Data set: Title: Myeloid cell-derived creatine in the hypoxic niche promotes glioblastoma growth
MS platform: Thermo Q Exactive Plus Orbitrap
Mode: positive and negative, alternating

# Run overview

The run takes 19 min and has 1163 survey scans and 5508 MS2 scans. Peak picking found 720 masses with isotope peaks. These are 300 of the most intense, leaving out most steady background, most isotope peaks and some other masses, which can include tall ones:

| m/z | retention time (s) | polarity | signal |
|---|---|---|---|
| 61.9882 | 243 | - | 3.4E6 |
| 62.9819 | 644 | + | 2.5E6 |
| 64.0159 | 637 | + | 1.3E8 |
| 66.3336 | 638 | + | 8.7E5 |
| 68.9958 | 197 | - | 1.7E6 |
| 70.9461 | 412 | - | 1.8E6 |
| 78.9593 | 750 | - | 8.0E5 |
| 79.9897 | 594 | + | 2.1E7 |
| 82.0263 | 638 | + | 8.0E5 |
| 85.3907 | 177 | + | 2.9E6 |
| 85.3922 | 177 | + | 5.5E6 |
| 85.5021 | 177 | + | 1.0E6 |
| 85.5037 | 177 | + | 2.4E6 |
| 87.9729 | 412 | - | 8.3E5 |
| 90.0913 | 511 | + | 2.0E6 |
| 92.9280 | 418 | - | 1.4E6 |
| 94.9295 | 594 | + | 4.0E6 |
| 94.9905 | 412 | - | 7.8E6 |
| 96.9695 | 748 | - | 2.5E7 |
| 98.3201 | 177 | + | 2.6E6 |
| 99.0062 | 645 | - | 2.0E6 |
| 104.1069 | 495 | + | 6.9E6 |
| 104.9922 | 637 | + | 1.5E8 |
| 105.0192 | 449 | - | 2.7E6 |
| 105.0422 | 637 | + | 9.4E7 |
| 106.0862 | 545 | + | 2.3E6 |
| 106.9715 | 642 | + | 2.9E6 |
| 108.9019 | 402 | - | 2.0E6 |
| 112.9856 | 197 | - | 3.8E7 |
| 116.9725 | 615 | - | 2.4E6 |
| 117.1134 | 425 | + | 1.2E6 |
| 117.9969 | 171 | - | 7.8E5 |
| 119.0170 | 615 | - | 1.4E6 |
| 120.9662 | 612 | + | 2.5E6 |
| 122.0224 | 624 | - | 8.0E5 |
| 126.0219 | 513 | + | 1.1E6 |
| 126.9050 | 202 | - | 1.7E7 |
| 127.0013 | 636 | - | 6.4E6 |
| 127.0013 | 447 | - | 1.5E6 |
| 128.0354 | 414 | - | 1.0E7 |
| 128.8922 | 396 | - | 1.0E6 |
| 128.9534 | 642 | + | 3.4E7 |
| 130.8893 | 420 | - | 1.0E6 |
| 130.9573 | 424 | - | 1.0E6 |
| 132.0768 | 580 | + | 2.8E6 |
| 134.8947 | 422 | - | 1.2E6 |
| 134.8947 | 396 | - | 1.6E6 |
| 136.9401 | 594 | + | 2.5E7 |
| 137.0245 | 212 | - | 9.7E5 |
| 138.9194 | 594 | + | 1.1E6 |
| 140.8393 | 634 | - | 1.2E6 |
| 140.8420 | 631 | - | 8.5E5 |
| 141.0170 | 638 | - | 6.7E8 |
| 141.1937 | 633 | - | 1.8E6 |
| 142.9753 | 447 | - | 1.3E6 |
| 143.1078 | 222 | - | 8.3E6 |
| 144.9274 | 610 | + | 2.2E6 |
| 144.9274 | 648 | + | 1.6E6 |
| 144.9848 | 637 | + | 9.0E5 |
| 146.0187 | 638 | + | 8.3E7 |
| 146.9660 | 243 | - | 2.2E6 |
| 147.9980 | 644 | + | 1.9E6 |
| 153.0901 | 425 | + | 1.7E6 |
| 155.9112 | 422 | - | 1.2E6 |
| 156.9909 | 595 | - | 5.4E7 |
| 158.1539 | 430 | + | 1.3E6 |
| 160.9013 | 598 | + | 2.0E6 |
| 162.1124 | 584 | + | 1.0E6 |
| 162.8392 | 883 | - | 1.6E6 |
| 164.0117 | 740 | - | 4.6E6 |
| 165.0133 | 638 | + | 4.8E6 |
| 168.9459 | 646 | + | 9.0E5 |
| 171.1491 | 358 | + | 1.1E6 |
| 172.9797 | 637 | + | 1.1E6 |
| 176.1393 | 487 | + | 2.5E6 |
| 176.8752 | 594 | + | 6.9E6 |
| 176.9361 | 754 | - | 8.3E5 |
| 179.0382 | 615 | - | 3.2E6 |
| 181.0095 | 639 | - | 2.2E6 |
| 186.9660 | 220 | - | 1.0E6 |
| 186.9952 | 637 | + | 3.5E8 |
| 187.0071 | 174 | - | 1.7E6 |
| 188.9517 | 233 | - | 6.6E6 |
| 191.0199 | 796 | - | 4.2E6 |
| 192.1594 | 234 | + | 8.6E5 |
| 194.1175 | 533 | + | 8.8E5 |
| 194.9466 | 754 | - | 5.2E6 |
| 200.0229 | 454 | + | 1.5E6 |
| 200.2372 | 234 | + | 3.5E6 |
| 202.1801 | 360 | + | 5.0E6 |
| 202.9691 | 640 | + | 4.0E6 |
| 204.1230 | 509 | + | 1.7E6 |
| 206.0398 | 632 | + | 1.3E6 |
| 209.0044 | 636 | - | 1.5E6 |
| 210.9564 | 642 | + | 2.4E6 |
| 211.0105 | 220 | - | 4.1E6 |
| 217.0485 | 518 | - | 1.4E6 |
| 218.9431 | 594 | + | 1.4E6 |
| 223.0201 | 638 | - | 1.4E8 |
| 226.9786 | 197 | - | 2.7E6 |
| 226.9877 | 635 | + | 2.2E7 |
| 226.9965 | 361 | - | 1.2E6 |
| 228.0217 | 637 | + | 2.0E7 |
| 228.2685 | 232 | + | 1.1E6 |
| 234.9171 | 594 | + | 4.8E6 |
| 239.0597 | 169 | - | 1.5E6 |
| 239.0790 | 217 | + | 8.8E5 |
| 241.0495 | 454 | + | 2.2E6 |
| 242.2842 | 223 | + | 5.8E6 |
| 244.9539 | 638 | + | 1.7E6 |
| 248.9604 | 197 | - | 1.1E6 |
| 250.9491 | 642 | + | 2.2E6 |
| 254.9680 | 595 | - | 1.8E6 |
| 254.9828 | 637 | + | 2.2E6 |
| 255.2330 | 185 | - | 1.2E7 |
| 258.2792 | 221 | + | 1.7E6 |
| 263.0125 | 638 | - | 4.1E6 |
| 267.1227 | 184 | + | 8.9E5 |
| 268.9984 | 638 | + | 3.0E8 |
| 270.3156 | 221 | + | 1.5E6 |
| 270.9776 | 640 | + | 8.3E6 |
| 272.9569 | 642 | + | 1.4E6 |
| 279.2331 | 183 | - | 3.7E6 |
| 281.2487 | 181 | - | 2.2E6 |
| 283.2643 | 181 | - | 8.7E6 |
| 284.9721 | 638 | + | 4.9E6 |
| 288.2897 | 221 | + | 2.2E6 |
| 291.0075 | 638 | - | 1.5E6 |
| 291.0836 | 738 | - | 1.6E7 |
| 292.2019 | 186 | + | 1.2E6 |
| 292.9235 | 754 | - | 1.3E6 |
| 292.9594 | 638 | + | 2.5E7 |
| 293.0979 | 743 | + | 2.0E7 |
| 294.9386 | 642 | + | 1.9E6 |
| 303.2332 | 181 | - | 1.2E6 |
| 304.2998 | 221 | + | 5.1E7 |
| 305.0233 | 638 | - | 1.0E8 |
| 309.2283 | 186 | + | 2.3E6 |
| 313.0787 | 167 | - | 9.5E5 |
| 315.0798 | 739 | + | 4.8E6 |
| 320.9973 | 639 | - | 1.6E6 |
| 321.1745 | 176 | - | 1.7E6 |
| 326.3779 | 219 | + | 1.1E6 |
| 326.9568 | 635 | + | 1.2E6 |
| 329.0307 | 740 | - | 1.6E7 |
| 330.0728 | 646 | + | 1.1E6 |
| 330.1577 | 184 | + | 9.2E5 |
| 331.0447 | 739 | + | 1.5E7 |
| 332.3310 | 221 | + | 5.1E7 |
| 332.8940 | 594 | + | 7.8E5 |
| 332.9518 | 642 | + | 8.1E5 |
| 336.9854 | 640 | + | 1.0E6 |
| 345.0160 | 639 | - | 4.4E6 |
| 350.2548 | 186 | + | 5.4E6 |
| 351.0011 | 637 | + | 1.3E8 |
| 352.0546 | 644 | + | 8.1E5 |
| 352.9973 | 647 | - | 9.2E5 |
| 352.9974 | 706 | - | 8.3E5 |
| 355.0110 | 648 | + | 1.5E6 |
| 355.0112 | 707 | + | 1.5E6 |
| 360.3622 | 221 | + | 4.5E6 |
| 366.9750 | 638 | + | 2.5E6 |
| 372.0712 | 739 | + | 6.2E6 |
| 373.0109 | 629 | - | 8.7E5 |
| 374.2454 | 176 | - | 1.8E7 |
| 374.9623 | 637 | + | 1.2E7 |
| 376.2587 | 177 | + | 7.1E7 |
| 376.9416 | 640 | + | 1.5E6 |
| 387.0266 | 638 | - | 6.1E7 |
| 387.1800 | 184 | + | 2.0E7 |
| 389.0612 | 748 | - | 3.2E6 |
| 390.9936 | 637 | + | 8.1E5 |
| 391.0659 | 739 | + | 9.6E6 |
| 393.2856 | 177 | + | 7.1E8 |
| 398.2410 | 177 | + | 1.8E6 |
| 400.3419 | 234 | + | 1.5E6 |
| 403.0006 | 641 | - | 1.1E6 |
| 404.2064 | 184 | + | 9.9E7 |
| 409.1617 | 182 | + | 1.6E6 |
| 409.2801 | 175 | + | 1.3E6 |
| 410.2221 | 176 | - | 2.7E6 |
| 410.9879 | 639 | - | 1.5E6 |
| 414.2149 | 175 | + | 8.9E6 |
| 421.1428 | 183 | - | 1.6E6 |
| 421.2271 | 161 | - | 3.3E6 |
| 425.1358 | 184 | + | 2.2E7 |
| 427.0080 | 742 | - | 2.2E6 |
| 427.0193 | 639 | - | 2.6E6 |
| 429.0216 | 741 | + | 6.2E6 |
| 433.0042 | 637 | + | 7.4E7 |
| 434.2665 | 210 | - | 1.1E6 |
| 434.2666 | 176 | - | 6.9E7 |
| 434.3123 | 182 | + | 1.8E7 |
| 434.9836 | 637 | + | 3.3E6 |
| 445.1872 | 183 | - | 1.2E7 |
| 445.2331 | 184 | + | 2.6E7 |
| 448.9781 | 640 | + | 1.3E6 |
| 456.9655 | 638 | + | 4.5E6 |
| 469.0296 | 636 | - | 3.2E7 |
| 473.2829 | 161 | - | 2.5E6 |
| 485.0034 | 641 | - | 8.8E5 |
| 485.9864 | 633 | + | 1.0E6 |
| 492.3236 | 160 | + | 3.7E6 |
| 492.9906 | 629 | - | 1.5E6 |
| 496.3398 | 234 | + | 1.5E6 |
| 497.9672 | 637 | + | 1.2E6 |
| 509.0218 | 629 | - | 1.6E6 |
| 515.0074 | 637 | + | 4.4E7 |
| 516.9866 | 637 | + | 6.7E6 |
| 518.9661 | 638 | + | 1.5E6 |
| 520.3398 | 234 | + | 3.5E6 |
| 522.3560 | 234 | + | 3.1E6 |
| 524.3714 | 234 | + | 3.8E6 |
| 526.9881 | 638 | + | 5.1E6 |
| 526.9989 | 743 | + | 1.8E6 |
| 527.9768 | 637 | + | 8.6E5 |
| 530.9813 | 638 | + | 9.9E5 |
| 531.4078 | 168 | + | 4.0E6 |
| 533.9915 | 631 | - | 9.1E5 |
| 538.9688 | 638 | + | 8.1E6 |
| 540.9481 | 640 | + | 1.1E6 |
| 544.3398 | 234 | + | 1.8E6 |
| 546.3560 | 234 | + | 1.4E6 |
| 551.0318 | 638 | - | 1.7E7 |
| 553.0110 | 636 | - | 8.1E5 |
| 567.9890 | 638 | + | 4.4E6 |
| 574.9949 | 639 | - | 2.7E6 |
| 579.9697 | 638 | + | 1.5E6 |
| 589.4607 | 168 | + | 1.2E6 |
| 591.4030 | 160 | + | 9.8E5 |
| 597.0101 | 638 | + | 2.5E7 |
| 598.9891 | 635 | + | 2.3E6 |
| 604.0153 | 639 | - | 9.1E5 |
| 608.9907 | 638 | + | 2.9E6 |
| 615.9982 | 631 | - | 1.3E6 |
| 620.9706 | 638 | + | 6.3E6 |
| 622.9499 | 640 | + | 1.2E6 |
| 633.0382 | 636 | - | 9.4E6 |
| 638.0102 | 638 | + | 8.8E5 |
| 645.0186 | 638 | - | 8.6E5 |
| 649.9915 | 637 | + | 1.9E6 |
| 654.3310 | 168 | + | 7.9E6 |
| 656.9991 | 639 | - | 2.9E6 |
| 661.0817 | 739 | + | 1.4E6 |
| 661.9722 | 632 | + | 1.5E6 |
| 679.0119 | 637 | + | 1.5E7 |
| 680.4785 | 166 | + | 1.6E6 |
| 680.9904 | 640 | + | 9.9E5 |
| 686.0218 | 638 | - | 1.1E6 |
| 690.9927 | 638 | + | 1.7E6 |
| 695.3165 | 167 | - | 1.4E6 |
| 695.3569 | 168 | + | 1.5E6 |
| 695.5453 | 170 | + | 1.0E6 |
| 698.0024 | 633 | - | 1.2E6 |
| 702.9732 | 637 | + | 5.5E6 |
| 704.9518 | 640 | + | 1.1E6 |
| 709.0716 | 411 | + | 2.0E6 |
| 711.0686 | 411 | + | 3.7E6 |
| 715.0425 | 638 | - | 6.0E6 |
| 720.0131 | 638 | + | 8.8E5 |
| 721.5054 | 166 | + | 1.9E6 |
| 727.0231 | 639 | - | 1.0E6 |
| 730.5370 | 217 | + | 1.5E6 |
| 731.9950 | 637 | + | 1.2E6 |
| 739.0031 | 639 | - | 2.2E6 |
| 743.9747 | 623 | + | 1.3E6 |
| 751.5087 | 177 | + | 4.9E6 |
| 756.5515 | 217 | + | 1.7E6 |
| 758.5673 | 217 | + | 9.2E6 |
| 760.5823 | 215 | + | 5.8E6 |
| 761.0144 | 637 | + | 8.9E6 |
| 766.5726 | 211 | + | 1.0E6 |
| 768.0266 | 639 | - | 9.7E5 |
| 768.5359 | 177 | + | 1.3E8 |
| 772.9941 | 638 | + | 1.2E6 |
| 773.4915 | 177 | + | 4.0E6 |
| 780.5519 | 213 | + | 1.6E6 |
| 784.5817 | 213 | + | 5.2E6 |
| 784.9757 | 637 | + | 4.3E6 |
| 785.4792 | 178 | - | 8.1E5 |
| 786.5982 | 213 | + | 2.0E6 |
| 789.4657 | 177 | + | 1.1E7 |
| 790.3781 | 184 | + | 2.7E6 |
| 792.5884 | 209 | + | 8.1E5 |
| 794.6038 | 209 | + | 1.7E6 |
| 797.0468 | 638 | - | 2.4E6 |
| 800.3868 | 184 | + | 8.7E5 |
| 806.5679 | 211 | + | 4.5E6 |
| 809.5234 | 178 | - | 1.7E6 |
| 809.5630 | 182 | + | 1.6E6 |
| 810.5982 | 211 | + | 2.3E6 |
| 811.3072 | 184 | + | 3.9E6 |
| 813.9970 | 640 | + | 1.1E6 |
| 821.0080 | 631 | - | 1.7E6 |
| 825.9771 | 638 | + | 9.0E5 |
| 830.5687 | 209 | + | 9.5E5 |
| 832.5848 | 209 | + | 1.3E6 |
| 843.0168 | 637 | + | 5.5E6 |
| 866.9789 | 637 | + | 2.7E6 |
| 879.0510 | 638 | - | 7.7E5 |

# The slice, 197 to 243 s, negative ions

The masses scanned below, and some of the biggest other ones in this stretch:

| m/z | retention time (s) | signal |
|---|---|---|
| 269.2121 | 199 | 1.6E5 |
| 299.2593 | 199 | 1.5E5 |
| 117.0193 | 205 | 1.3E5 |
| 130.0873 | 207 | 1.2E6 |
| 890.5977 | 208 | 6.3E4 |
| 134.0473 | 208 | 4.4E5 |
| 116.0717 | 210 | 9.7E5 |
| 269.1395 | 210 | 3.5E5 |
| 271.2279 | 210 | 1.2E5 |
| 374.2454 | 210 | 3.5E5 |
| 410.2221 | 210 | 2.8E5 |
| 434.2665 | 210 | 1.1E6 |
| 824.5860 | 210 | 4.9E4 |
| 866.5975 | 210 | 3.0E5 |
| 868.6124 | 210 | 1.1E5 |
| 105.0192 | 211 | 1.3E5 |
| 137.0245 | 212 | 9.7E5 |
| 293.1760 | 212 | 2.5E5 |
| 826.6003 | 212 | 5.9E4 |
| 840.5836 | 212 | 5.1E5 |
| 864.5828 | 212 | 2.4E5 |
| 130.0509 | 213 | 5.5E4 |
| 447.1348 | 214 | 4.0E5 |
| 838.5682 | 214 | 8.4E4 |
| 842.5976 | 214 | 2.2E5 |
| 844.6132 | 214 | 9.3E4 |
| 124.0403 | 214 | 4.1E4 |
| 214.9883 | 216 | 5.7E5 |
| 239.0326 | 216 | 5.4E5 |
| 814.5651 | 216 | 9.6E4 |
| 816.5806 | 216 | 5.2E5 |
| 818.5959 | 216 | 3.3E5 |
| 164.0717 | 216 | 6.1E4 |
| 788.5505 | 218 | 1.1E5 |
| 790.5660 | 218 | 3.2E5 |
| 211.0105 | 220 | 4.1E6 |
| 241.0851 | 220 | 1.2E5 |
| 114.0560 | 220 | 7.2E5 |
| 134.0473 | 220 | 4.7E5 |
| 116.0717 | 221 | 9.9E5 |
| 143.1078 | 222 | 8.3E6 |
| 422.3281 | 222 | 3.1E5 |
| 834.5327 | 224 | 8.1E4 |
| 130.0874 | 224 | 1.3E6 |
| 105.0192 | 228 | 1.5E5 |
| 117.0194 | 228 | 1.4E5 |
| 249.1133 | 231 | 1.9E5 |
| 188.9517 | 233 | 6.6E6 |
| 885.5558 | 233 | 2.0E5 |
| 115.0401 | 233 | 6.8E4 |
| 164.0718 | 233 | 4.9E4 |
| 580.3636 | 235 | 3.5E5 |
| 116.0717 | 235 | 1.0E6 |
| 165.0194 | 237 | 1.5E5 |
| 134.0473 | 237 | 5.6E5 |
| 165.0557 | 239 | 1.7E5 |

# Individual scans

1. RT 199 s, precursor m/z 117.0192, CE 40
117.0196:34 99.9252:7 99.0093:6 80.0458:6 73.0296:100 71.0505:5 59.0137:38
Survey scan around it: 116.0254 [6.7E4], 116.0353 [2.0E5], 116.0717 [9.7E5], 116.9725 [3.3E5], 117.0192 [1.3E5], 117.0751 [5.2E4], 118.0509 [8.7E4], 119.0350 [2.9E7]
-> Ion formula C4H5O4-; adduct and structure open.
Peaks: 59.0137: C2H3O2- (C2H2O2 lost); 73.0296: C3H5O2- (CO2 lost); 99.0093: C4H3O3- (H2O lost); 117.0196: C4H5O4- precursor

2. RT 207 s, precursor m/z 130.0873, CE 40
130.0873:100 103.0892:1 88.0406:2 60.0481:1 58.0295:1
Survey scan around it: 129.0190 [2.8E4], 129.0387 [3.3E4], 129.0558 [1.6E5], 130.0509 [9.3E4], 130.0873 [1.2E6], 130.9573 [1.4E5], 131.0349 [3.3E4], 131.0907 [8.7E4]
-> Ion formula C6H12NO2-; adduct and structure open.
Peaks: 58.0295: C2H4NO- (C4H8O lost); 88.0406: C3H6NO2- (C3H6 lost); 130.0873: C6H12NO2- precursor

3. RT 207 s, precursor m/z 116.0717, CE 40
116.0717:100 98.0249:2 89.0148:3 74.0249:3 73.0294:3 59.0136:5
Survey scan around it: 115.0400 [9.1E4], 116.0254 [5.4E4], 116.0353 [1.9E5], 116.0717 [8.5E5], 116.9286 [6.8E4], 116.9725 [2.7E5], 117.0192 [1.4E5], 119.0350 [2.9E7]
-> Ion formula C5H10NO2-; adduct and structure open. Likely class: Carboxylic acids and derivatives.
Peaks: 59.0136: C2H3O2- (C3H7N lost); 73.0294: C3H5O2- (C2H5N lost); 74.0249: C2H4NO2- (C3H6 lost); 116.0717: C5H10NO2- precursor

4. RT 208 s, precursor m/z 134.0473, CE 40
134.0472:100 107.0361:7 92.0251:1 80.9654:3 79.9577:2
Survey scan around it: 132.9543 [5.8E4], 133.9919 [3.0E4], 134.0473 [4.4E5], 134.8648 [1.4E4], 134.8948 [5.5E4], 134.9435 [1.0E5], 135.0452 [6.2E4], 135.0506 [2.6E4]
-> Ion formula C5H4N5-; adduct and structure open.
Peaks: 92.0251: C4H2N3- (CH2N2 lost); 107.0361: C4H3N4- (HCN lost); 134.0472: C5H4N5- precursor

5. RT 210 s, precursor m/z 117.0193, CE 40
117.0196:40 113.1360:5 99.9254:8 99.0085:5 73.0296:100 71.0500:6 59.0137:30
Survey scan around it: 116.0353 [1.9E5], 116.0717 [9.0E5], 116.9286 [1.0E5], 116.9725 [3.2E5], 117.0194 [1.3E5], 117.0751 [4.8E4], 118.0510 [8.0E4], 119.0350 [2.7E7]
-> Ion formula C4H5O4-; adduct and structure open.
Peaks: 59.0137: C2H3O2- (C2H2O2 lost); 73.0296: C3H5O2- (CO2 lost); 99.0085: C4H3O3- (H2O lost); 117.0196: C4H5O4- precursor

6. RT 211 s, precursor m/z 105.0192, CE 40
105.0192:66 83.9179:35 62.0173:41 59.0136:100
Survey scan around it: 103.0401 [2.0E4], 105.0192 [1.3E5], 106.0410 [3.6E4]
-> Ion formula C3H5O4-; adduct and structure open.
Peaks: 59.0136: C2H3O2- (CH2O2 lost); 105.0192: C3H5O4- precursor

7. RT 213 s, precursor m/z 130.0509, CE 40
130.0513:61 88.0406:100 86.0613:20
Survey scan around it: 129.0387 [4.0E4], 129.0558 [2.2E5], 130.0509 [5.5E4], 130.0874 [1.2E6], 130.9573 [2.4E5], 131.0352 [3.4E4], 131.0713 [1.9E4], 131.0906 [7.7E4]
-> C5H8NO3-; most likely C5H9NO3 as [M-H]-. No structure assigned. Likely class: Carboxylic acids and derivatives.
Peaks: 86.0613: C4H8NO- (CO2 lost); 88.0406: C3H6NO2- (C2H2O lost); 130.0513: C5H8NO3- precursor
Ranked candidates for C5H9NO3 [M-H]-: N-acetylalanine, CC(=O)NC(C)C(=O)O 0.25; not listed 0.75

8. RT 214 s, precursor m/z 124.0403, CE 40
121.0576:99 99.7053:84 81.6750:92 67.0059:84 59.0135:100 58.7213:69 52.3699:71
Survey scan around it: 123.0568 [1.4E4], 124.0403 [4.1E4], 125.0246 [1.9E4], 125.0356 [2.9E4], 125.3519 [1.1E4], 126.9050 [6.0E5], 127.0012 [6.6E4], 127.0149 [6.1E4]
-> Ion formula C6H6NO2-; adduct and structure open. Some main peaks are unassigned, so the spectrum may be mixed.

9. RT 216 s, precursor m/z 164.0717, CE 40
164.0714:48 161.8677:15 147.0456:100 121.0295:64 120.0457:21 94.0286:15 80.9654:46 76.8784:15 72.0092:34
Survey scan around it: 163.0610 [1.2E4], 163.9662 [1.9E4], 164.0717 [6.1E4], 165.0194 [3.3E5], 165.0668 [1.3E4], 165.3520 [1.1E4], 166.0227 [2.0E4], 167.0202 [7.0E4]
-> [M-H]- of C9H11NO2; probably Phenylalanine, NC(Cc1ccccc1)C(=O)O or a near isomer.
Peaks: 72.0092: C2H2NO2- (C7H8 lost); 120.0457: C7H6NO- (C2H4O lost); 121.0295: C7H5O2- (C2H5N lost); 147.0456: C9H7O2- (NH3 lost); 164.0714: C9H10NO2- precursor
Ranked candidates for C9H11NO2 [M-H]-: Phenylalanine, NC(Cc1ccccc1)C(=O)O 0.45; not listed 0.55

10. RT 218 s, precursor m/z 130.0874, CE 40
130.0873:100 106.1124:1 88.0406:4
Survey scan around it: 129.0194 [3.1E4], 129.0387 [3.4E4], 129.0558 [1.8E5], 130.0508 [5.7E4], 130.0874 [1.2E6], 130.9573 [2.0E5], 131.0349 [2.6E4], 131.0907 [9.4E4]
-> Ion formula C6H12NO2-; adduct and structure open. This scan alone may not settle the call.
Peaks: 88.0406: C3H6NO2- (C3H6 lost); 130.0873: C6H12NO2- precursor

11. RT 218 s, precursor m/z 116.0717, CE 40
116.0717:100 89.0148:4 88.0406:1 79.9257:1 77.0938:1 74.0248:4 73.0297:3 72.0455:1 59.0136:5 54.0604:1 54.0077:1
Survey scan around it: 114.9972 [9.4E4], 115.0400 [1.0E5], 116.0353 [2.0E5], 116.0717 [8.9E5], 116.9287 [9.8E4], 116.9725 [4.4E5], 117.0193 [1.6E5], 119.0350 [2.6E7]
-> Ion formula C5H10NO2-; adduct and structure open. Likely class: Carboxylic acids and derivatives.
Peaks: 59.0136: C2H3O2- (C3H7N lost); 72.0455: C3H6NO- (C2H4O lost); 73.0297: C3H5O2- (C2H5N lost); 74.0248: C2H4NO2- (C3H6 lost); 88.0406: C3H6NO2- (C2H4 lost); 116.0717: C5H10NO2- precursor

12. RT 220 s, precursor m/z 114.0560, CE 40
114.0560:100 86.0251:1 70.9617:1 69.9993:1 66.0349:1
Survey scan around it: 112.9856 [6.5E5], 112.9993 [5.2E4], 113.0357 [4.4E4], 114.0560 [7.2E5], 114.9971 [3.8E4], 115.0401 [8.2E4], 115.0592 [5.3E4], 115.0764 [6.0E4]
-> C5H8NO2-; most likely C5H9NO2 as [M-H]-. No structure assigned.
Peaks: 66.0349: C4H4N- (CH4O2 lost); 86.0251: C3H4NO2- (C2H4 lost); 114.0560: C5H8NO2- precursor

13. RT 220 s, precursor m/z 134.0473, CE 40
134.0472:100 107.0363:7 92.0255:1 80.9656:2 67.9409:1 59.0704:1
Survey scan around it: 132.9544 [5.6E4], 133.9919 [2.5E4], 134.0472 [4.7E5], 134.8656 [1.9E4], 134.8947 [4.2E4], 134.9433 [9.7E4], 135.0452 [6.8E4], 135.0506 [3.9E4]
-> Ion formula C5H4N5-; adduct and structure open.
Peaks: 92.0255: C4H2N3- (CH2N2 lost); 107.0363: C4H3N4- (HCN lost); 134.0472: C5H4N5- precursor

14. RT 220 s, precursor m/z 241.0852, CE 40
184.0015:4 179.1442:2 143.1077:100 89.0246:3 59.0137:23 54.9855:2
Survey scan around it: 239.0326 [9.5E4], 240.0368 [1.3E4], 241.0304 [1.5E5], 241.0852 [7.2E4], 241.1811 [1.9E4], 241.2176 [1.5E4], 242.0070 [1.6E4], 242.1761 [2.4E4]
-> Best ion formula, uncertain: C8H18O6P-. The spectrum may be mixed.
Peaks: 59.0137: C2H3O2-; 143.1077: C8H15O2- (H3PO4 lost)

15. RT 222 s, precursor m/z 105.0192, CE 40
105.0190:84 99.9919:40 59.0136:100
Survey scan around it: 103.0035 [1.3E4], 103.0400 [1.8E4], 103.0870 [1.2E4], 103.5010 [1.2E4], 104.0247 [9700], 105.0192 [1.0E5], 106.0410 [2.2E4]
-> Ion formula C3H5O4-; adduct and structure open. This scan alone may not settle the call.
Peaks: 59.0136: C2H3O2- (CH2O2 lost); 105.0190: C3H5O4- precursor

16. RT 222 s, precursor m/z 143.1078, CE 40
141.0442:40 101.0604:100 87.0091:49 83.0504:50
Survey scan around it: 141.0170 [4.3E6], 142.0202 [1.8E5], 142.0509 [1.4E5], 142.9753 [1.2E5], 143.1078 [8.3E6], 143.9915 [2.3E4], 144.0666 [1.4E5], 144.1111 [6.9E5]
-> C8H15O2-; most likely C8H16O2 as [M-H]-. No structure assigned.
Peaks: 83.0504: C5H7O- (C3H8O lost); 101.0604: C5H9O2- (C3H6 lost)

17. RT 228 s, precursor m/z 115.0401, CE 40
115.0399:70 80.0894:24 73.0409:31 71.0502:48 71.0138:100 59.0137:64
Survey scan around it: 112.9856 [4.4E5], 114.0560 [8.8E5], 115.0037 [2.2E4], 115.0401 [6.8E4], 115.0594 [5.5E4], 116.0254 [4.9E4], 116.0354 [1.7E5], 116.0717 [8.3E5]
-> Mass differences fit CO2 to 71.0502. Fragments with one fitting formula: 73.0409 C2H5N2O-, 71.0502 C4H7O-, 71.0138 C3H3O2-, 59.0137 C2H3O2-. The spectrum may be mixed.

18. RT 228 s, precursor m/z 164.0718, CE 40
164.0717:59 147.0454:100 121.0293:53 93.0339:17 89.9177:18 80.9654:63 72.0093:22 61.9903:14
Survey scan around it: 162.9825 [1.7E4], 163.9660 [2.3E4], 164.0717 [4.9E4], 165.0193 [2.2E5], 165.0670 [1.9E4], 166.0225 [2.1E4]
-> Ion formula C9H10NO2-; adduct and structure open.
Peaks: 72.0093: C2H2NO2- (C7H8 lost); 93.0339: C6H5O- (C3H5NO lost); 121.0293: C7H5O2- (C2H5N lost); 147.0454: C9H7O2- (NH3 lost); 164.0717: C9H10NO2- precursor

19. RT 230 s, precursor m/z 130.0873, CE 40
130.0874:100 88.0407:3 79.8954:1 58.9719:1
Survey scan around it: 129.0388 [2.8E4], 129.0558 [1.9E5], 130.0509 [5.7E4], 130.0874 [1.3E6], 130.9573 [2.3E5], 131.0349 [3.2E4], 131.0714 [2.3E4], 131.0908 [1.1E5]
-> Ion formula C6H12NO2-; adduct and structure open.
Peaks: 88.0407: C3H6NO2- (C3H6 lost); 130.0874: C6H12NO2- precursor

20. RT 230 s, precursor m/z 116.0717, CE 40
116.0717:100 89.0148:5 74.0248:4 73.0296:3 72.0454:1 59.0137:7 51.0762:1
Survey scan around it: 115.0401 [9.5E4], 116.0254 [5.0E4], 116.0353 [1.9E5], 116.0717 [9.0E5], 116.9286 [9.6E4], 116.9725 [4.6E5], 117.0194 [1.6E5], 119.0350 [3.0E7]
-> Ion formula C5H10NO2-; adduct and structure open. Likely class: Carboxylic acids and derivatives.
Peaks: 59.0137: C2H3O2- (C3H7N lost); 72.0454: C3H6NO- (C2H4O lost); 73.0296: C3H5O2- (C2H5N lost); 74.0248: C2H4NO2- (C3H6 lost); 116.0717: C5H10NO2- precursor

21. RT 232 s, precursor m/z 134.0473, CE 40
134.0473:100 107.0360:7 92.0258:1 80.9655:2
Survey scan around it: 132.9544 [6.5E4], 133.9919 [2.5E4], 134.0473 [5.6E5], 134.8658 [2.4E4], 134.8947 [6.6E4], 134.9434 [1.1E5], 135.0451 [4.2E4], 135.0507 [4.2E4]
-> Ion formula C5H4N5-; adduct and structure open.
Peaks: 92.0258: C4H2N3- (CH2N2 lost); 107.0360: C4H3N4- (HCN lost); 134.0473: C5H4N5- precursor

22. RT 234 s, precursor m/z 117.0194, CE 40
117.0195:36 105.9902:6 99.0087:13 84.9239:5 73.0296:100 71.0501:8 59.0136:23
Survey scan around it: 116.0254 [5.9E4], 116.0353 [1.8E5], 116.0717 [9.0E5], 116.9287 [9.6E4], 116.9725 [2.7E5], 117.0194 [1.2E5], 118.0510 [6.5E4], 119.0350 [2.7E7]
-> Ion formula C4H5O4-; adduct and structure open.
Peaks: 59.0136: C2H3O2- (C2H2O2 lost); 73.0296: C3H5O2- (CO2 lost); 99.0087: C4H3O3- (H2O lost); 117.0195: C4H5O4- precursor

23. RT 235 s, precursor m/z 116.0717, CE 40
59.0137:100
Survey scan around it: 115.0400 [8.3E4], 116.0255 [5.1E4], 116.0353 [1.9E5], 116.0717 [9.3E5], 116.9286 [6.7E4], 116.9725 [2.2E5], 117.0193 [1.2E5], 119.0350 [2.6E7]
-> Ion formula C5H10NO2-; adduct and structure open.
Peaks: 59.0137: C2H3O2- (C3H7N lost)

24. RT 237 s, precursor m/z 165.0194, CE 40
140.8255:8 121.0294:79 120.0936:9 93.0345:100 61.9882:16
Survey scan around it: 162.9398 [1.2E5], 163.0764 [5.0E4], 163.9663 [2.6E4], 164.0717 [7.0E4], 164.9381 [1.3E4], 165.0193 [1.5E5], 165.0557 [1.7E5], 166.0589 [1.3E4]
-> Ion formula C8H5O4-; adduct and structure open.
Peaks: 93.0345: C6H5O- (C2O3 lost); 121.0294: C7H5O2- (CO2 lost)

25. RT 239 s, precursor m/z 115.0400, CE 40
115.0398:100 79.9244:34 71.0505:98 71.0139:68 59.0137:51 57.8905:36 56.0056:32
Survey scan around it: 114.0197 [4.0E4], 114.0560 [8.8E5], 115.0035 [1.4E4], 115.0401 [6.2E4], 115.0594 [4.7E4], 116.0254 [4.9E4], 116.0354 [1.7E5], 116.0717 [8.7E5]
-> C5H7O3-; most likely C5H8O3 as [M-H]-. No structure assigned.
Peaks: 59.0137: C2H3O2- (C3H4O lost); 71.0139: C3H3O2- (C2H4O lost); 71.0505: C4H7O- (CO2 lost); 115.0398: C5H7O3- precursor
Ranked candidates for C5H8O3 [M-H]-: 5-oxopentanoate, O=CCCCC(=O)O 0.15; 4-methyloxetane-2-carboxylic acid, CC1CC(C(=O)O)O1 0.12; 4-(1-hydroxyethyl)oxetan-2-one, CC(O)C1CC(=O)O1 0.05; not listed 0.68

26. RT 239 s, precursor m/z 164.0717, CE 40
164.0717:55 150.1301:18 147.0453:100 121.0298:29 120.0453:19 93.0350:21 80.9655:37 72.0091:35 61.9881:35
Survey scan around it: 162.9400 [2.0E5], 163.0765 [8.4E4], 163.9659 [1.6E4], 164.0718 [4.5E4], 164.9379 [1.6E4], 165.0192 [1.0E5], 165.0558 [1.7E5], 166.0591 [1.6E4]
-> Ion formula C9H10NO2-; adduct and structure open.
Peaks: 72.0091: C2H2NO2- (C7H8 lost); 93.0350: C6H5O- (C3H5NO lost); 120.0453: C7H6NO- (C2H4O lost); 121.0298: C7H5O2- (C2H5N lost); 147.0453: C9H7O2- (NH3 lost); 164.0717: C9H10NO2- precursor

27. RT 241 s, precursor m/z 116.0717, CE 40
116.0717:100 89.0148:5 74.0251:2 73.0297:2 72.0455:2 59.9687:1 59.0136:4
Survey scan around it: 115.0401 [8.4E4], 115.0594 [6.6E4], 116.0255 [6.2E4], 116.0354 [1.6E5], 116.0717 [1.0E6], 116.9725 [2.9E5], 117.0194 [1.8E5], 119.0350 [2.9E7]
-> Ion formula C5H10NO2-; adduct and structure open. Likely class: Carboxylic acids and derivatives.
Peaks: 59.0136: C2H3O2- (C3H7N lost); 72.0455: C3H6NO- (C2H4O lost); 73.0297: C3H5O2- (C2H5N lost); 74.0251: C2H4NO2- (C3H6 lost); 116.0717: C5H10NO2- precursor

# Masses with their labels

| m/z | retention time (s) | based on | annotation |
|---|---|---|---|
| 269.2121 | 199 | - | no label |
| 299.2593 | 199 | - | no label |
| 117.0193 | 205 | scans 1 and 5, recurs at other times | C4H5O4- (perhaps background, or a peak's tail) |
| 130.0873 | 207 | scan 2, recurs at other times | C6H12NO2- (perhaps background, or a peak's tail) |
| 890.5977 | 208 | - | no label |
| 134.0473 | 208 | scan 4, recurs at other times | C5H4N5- (perhaps background, or a peak's tail) |
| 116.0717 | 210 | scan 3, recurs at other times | C5H10NO2- (perhaps background, or a peak's tail) |
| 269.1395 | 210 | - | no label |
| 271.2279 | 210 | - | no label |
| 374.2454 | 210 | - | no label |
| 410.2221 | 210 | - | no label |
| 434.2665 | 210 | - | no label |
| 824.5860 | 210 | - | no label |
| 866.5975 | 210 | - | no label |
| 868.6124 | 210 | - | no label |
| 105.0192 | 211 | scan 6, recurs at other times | C3H5O4- (perhaps background, or a peak's tail) |
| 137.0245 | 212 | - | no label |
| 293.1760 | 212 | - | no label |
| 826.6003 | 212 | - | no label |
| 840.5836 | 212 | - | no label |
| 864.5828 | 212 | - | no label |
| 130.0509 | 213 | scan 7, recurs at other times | probably C5H9NO3 [M-H]- (perhaps background, or a peak's tail) |
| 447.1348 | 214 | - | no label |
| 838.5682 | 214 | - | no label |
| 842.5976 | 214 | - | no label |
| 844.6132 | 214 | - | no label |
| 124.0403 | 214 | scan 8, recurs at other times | probably C6H6NO2- (the spectrum may be mixed) (perhaps background, or a peak's tail) |
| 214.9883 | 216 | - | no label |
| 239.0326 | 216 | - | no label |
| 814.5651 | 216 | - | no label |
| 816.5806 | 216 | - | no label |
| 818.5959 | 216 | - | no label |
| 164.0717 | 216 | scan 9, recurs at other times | likely Phenylalanine or an isomer, C9H11NO2 [M-H]- (perhaps background, or a peak's tail) |
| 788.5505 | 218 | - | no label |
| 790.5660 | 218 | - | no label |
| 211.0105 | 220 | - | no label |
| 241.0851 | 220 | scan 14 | tentatively C8H18O6P- (the spectrum may be mixed) |
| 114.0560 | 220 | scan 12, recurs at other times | probably C5H9NO2 [M-H]- (perhaps background, or a peak's tail) |
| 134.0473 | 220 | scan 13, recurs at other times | C5H4N5- (perhaps background, or a peak's tail) |
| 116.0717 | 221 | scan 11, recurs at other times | C5H10NO2- (perhaps background, or a peak's tail) |
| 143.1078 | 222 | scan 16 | probably C8H16O2 [M-H]- |
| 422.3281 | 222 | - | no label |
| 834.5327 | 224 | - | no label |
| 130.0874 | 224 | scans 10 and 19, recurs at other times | probably C6H12NO2- (perhaps background, or a peak's tail) |
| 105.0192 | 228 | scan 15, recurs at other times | probably C3H5O4- (perhaps background, or a peak's tail) |
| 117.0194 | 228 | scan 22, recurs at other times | C4H5O4- (perhaps background, or a peak's tail) |
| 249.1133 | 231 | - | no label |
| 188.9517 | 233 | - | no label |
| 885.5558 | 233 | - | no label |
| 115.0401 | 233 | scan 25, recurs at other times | probably C5H8O3 [M-H]- (perhaps background, or a peak's tail) |
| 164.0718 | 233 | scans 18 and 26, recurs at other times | C9H10NO2- (perhaps background, or a peak's tail) |
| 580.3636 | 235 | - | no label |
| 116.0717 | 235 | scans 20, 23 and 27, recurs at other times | C5H10NO2- (perhaps background, or a peak's tail) |
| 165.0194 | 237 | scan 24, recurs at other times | C8H5O4- (perhaps background, or a peak's tail) |
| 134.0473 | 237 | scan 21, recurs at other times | C5H4N5- (perhaps background, or a peak's tail) |
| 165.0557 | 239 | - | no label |